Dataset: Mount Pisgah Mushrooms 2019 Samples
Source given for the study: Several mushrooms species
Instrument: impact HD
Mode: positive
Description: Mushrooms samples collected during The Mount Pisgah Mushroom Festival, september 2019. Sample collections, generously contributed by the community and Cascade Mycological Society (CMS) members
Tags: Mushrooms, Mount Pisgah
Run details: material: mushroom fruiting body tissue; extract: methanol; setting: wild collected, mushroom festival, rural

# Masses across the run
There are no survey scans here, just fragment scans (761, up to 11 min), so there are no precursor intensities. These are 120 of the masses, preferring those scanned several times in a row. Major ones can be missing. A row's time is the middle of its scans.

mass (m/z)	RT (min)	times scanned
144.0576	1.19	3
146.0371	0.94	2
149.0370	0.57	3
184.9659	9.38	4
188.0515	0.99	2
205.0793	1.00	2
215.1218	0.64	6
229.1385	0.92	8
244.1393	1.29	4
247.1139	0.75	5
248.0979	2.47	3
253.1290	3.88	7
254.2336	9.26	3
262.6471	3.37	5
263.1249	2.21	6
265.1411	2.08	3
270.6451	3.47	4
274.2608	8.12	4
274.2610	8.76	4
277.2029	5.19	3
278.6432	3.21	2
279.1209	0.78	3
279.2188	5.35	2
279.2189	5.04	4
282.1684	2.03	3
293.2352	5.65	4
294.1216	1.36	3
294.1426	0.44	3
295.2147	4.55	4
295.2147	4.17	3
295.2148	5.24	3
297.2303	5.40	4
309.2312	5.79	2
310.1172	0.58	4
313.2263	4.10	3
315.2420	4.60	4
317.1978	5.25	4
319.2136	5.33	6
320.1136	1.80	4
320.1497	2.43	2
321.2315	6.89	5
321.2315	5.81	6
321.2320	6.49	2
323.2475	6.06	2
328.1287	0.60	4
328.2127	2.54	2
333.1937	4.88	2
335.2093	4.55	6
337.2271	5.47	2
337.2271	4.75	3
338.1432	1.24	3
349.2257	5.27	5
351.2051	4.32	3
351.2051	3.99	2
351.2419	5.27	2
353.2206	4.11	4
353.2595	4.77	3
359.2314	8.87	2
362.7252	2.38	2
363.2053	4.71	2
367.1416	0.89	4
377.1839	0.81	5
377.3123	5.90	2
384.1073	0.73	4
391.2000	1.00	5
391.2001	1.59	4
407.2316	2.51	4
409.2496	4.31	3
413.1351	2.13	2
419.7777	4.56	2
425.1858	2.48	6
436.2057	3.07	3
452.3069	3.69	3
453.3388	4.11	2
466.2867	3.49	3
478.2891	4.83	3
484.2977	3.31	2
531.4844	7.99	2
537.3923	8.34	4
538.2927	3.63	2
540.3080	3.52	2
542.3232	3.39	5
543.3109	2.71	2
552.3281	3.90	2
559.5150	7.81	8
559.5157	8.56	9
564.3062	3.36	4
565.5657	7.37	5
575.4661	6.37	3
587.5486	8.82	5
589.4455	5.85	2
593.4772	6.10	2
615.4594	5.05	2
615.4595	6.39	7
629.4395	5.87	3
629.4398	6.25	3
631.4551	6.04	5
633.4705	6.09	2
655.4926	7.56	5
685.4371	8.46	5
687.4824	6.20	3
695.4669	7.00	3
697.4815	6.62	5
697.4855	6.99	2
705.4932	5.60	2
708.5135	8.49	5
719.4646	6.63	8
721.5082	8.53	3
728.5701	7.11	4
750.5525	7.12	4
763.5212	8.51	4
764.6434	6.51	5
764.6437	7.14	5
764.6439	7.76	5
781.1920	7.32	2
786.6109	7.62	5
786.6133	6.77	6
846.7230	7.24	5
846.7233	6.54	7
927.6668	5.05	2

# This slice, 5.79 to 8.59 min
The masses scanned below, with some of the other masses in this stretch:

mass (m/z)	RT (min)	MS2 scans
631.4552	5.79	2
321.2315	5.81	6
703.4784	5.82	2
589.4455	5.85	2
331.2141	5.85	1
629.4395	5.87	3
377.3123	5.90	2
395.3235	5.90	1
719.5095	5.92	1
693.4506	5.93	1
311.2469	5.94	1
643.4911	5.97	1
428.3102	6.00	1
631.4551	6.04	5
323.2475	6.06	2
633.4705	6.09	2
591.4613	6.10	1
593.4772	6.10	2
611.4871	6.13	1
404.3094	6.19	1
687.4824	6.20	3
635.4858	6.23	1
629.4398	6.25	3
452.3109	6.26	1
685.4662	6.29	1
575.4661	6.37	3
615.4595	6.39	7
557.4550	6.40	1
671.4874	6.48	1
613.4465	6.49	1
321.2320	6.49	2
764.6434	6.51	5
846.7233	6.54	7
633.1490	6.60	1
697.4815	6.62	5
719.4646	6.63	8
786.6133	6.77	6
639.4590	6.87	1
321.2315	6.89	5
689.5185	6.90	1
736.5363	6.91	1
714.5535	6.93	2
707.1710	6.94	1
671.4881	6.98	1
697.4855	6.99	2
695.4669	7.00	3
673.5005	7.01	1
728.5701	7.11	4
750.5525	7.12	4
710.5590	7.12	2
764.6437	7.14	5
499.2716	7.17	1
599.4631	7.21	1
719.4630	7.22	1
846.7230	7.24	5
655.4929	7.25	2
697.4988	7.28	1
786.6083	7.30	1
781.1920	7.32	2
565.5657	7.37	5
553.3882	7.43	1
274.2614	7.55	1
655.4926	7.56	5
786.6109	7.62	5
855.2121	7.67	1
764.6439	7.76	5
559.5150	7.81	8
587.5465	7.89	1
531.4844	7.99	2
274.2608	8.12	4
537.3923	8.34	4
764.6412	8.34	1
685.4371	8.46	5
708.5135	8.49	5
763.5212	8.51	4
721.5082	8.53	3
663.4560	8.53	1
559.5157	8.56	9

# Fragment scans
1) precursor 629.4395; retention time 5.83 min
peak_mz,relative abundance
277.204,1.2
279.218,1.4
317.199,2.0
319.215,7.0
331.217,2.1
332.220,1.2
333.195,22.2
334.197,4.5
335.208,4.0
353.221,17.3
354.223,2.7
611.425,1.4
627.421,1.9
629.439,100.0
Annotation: Ranked ion formulas (unconfirmed): C33H61N2O9+ 0.38.

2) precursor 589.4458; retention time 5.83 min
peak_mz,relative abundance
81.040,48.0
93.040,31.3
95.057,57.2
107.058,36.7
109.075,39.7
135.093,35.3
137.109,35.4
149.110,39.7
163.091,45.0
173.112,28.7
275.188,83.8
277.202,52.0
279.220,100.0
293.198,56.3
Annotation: No annotation.

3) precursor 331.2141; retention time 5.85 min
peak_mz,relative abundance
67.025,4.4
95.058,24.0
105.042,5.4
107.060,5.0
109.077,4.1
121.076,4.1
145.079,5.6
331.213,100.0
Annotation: Small ions: 121.076 C7H9N2+, 107.060 C6H7N2+.

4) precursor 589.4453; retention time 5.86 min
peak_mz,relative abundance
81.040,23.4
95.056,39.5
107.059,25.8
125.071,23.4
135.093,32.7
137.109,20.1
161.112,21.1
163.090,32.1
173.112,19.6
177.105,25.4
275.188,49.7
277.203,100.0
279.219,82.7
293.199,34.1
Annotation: Small ions: 125.071 C6H9N2O+.

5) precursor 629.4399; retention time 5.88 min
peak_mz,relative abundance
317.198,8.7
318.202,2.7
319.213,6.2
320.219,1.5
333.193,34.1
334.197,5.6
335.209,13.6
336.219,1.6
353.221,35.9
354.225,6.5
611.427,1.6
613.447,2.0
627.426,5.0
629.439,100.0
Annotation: Not annotated.

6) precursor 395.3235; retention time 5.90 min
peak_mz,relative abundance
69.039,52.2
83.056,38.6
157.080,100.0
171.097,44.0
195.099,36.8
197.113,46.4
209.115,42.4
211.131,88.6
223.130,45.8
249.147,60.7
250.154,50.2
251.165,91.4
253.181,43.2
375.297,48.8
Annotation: Unassigned.

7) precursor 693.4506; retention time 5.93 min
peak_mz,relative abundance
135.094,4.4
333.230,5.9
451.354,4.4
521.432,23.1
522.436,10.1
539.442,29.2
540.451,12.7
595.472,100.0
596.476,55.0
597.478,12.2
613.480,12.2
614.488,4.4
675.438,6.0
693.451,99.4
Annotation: Losses from the precursor: HPO3 to 613.480, H3PO4 to 595.472. Ion formula probably C39H66O8P+. This scan alone may not settle the call.

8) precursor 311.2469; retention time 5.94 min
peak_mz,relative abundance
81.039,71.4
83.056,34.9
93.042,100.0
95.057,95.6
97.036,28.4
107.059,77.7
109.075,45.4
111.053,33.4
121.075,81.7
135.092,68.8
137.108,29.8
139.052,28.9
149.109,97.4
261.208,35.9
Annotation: Small ions: 135.092 C8H11N2+.

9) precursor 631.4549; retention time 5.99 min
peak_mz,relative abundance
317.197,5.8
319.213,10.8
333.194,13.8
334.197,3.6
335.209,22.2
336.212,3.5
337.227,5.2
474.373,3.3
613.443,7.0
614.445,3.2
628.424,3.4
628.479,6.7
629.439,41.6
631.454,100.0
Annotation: Losses from the precursor: H2O to 613.443. Ion formula probably C36H64NaO7+.

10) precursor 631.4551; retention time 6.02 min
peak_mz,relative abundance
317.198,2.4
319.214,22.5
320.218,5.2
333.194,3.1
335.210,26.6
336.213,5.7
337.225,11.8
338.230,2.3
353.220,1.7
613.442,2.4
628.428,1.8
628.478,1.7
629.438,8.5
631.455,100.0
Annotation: Ranked ion formulas (unconfirmed): C33H63N2O9+ 0.13.

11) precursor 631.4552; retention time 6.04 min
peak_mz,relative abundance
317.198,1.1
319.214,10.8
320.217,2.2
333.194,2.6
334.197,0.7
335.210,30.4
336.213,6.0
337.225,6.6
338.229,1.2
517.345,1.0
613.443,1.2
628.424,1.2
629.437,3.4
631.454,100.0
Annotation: No confident match or formula.

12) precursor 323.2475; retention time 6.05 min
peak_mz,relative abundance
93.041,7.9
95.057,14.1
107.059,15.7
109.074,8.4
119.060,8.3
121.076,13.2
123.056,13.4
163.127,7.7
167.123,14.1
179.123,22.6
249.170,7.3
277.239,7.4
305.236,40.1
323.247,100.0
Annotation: Losses from the precursor: H2O to 305.236. Small ions: 123.056 C6H7N2O+, 121.076 C7H9N2+, 119.060 C7H7N2+.

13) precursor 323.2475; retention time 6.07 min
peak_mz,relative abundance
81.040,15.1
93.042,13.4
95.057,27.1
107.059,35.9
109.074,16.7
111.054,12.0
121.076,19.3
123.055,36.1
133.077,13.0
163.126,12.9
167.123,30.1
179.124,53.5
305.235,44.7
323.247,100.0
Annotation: Losses from the precursor: H2O to 305.235. Small ions: 121.076 C7H9N2+.

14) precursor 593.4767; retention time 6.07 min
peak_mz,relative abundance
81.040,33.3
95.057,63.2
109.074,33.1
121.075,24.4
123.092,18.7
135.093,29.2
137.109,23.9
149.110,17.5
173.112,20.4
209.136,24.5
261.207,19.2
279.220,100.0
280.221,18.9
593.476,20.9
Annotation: Small ions: 123.092 C7H11N2+, 121.075 C7H9N2+.

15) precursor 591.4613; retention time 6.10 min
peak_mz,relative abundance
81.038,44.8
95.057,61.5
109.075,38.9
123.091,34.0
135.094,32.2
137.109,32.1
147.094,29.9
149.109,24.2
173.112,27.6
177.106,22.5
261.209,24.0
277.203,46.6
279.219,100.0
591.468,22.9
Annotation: Small ions: 123.091 C7H11N2+.

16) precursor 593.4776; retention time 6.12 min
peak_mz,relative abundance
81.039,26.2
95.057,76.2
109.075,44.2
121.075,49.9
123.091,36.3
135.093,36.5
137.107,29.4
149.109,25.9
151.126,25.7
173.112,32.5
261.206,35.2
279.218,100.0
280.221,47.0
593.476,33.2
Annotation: Small ions: 137.107 C8H13N2+, 123.091 C7H11N2+, 121.075 C7H9N2+, 109.075 C6H9N2+.

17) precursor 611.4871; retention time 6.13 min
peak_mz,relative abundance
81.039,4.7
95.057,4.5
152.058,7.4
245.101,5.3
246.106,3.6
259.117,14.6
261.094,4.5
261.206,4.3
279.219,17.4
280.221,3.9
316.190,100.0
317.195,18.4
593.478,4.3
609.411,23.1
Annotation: Unknown.

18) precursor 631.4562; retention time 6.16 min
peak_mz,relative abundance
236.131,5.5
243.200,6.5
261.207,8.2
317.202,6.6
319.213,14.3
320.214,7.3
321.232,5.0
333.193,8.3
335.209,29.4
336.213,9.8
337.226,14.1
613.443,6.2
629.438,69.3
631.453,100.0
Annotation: Unknown.

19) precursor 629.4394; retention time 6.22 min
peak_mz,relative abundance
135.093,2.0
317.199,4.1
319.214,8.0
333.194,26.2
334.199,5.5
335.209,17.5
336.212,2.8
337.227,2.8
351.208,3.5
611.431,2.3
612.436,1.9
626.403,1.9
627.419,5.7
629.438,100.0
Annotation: No annotation.

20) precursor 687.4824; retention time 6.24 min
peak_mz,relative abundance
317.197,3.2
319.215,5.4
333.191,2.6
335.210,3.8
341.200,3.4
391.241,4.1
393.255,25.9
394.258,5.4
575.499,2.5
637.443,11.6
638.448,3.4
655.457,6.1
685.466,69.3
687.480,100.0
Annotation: Not annotated.

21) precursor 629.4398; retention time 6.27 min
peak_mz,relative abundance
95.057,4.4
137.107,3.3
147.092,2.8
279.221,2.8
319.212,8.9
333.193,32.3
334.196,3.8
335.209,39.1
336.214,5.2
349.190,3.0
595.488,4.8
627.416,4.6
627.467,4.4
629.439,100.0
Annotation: Small ions: 137.107 C8H13N2+.

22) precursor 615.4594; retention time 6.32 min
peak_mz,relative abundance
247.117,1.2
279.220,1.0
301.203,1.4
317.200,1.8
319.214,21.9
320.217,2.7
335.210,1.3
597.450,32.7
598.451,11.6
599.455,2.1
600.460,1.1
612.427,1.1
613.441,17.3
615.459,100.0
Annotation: Losses from the precursor: H2O to 597.450. Ranked ion formulas (unconfirmed): C33H63N2O8+ 0.70. Top candidate: [M+H]+ of C33H62N2O8.

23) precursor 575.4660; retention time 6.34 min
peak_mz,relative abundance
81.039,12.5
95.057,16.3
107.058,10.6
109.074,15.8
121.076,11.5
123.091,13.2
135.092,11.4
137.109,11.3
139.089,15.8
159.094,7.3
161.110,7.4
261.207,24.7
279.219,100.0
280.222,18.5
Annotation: Small ions: 123.091 C7H11N2+, 121.076 C7H9N2+.

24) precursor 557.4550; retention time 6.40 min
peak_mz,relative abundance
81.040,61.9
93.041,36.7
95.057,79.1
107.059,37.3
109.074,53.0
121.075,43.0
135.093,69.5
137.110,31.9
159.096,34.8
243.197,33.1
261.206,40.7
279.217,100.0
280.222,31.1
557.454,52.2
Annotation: Small ions: 121.075 C7H9N2+.

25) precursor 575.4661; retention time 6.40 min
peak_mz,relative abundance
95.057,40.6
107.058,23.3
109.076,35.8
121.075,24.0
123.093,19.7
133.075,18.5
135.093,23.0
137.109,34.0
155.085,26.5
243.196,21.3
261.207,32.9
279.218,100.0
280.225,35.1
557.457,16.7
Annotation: Small ions: 155.085 C12H11+, 133.075 C8H9N2+, 121.075 C7H9N2+, 109.076 C6H9N2+.

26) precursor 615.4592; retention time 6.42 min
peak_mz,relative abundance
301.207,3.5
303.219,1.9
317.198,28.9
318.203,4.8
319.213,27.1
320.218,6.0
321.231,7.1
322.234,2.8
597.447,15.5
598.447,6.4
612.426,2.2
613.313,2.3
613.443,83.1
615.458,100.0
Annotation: Losses from the precursor: H2O to 597.447. Ranked ion formulas (unconfirmed): C33H63N2O8+ 0.68. Top candidate: [M+H]+ of C33H62N2O8.

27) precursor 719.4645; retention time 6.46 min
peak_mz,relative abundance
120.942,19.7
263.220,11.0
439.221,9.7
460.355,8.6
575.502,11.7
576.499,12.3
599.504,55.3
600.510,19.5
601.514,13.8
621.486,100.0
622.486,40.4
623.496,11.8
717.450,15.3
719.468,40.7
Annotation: Losses from the precursor: H3PO4 to 621.486. Fragments: 621.486 C39H66NaO4+, 599.504 C37H68NaO4+, 439.221 C21H37NaO6P+. Ion formula probably C39H69NaO8P+.

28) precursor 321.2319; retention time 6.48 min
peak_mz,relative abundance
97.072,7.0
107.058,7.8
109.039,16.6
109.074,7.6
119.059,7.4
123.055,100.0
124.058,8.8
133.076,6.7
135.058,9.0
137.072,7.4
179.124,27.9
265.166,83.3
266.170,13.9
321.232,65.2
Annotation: Small ions: 133.076 C8H9N2+, 109.039 C5H5N2O+.

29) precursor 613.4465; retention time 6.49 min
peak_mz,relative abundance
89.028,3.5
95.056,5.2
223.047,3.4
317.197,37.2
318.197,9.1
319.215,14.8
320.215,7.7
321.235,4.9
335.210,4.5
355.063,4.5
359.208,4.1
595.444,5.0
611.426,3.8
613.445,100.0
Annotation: Ion formula probably C38H61O6+. This scan alone may not settle the call.

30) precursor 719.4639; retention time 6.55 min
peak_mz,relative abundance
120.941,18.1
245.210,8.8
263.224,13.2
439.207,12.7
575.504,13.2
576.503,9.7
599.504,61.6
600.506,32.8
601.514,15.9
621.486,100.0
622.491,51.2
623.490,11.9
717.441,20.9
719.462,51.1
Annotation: Losses from the precursor: H3PO4 to 621.486. Ion formula probably C39H69NaO8P+.

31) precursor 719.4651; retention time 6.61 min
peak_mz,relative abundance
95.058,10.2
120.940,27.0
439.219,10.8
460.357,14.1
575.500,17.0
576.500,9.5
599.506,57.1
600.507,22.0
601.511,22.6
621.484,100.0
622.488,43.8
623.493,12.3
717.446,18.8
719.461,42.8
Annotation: Losses from the precursor: H3PO4 to 621.484. Ion formula probably C39H69NaO8P+.

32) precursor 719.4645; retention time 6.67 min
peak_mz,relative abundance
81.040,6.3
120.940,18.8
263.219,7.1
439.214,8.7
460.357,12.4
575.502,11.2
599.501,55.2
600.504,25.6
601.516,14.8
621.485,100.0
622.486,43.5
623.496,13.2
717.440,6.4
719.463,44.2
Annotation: Losses from the precursor: H3PO4 to 621.485. Assigned ions: 621.485 C39H66NaO4+, 599.501 C37H68NaO4+. Ion formula probably C39H69NaO8P+.

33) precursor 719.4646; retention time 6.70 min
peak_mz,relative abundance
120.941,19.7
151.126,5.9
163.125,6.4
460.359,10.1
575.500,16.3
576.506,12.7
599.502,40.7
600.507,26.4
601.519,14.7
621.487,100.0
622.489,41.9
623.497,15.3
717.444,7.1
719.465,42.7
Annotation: Losses from the precursor: H3PO4 to 621.487. Ion formula probably C39H69NaO8P+.

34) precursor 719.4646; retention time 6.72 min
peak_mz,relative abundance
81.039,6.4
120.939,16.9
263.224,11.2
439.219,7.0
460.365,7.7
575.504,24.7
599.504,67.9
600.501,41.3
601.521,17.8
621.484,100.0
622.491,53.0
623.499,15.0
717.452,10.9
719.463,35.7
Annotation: Losses from the precursor: H3PO4 to 621.484. Ion formula probably C39H69NaO8P+.

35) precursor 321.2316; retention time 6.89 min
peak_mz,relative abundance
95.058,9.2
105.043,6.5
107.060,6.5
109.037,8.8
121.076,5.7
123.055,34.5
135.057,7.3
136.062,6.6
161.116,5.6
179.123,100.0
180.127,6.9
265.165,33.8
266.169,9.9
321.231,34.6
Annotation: Small ions: 121.076 C7H9N2+, 107.060 C6H7N2+.

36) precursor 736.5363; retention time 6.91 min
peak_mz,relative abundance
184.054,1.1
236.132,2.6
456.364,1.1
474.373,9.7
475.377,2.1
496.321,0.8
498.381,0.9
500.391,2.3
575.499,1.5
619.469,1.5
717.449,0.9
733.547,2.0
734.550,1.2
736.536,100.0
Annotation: Ion formula probably C40H75NNaO9+. Another ion of the same compound would help confirm this.

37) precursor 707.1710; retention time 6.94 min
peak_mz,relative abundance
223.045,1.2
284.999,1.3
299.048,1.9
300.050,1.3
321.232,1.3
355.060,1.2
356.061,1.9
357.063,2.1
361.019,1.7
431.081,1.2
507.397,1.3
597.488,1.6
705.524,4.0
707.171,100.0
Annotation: Unknown.

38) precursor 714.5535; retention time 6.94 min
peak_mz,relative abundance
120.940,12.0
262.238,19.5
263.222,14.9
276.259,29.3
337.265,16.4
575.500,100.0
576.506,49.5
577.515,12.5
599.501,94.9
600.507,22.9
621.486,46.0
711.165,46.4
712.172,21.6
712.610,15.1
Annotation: Fragments: 599.501 C39H67O4+, 575.500 C37H67O4+, 263.222 C14H31O4+, 262.238 C14H32NO3+. Tentatively the lipid HexCer 34:2;O3 (C40H75NO9, [M+H]+).

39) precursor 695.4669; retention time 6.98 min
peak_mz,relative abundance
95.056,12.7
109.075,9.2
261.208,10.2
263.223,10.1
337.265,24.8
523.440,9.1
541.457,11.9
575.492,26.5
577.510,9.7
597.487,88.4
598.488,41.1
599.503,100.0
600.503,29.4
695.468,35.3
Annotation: Losses from the precursor: H3PO4 to 597.487. Likely the lipid PA 34:2 (C37H69O8P, [M+Na]+). This scan alone may not settle the call.

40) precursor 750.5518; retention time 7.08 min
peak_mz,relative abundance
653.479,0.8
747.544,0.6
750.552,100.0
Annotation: Ion formula probably C41H77NNaO9+. This scan alone may not settle the call.

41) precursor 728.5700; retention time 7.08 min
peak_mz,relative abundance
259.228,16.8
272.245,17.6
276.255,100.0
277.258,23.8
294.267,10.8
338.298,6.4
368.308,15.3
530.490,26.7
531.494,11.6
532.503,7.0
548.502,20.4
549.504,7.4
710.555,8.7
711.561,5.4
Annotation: Ion formula probably C41H78NO9+. This scan alone may not settle the call.

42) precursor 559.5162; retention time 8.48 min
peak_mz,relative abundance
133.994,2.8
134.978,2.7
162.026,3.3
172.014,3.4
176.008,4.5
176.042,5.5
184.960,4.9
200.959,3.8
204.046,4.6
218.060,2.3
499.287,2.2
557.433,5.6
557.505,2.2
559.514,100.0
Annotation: Reads as inorganic or metal-containing ion. This scan alone may not settle the call.

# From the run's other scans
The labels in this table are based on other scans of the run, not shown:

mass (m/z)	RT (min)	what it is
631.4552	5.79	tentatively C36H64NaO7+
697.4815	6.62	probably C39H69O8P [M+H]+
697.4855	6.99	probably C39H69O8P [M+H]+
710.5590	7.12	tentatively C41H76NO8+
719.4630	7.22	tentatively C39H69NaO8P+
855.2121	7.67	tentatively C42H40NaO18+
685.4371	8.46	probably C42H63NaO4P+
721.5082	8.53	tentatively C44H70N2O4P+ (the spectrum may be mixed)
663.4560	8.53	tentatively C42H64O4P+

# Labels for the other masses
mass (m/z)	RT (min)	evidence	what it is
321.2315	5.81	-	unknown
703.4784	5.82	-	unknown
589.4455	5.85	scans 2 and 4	unknown
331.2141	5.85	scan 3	unknown
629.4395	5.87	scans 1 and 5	unknown
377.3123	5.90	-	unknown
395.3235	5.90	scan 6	unknown
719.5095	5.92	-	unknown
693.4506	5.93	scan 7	tentatively C39H66O8P+
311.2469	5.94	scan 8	unknown
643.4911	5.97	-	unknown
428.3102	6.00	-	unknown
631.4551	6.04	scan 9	tentatively C36H64NaO7+
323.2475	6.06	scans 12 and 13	unknown
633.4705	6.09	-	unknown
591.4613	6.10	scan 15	unknown
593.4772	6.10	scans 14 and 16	unknown
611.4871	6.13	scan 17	unknown
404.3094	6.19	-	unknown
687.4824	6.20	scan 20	unknown
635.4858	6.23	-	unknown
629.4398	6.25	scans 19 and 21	unknown
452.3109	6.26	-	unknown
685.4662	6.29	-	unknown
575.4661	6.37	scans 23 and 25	unknown
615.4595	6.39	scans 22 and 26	unknown
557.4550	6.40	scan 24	unknown
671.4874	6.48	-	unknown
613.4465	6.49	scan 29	tentatively C38H61O6+
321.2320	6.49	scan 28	unknown
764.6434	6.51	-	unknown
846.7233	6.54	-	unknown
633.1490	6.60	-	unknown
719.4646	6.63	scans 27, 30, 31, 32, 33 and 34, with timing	probably [M+Na]+ of the molecule that gives 697.4815 (C39H69O8P)
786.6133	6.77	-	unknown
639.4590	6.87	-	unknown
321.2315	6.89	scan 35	unknown
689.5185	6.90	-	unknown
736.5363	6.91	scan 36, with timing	probably [M+Na]+ of the molecule that gives 714.5535 (tentatively HexCer 34:2;O3)
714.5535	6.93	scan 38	tentatively HexCer 34:2;O3, C40H75NO9 [M+H]+
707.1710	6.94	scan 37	unknown
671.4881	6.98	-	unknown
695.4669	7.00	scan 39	likely PA 34:2, C37H69O8P [M+Na]+
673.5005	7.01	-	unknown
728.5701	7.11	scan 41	tentatively C41H78NO9+
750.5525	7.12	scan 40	tentatively C41H77NNaO9+
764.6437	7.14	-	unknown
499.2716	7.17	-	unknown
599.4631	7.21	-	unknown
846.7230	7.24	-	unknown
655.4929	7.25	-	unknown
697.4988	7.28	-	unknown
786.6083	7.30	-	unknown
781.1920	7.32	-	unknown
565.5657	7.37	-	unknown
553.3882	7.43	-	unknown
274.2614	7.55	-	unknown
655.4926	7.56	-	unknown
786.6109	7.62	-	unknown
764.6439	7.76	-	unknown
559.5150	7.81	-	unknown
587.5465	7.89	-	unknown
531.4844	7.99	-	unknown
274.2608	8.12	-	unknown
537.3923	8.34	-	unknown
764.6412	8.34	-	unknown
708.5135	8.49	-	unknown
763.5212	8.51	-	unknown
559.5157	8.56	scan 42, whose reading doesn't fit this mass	unknown

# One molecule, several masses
- At 6.62 min, 2 masses probably come from one molecule, C39H69O8P: 697.4815 [M+H]+ and 719.4646 [M+Na]+.
- At 6.93 min, 2 masses probably come from one molecule, tentatively HexCer 34:2;O3 (C40H75NO9): 714.5535 [M+H]+ and 736.5363 [M+Na]+.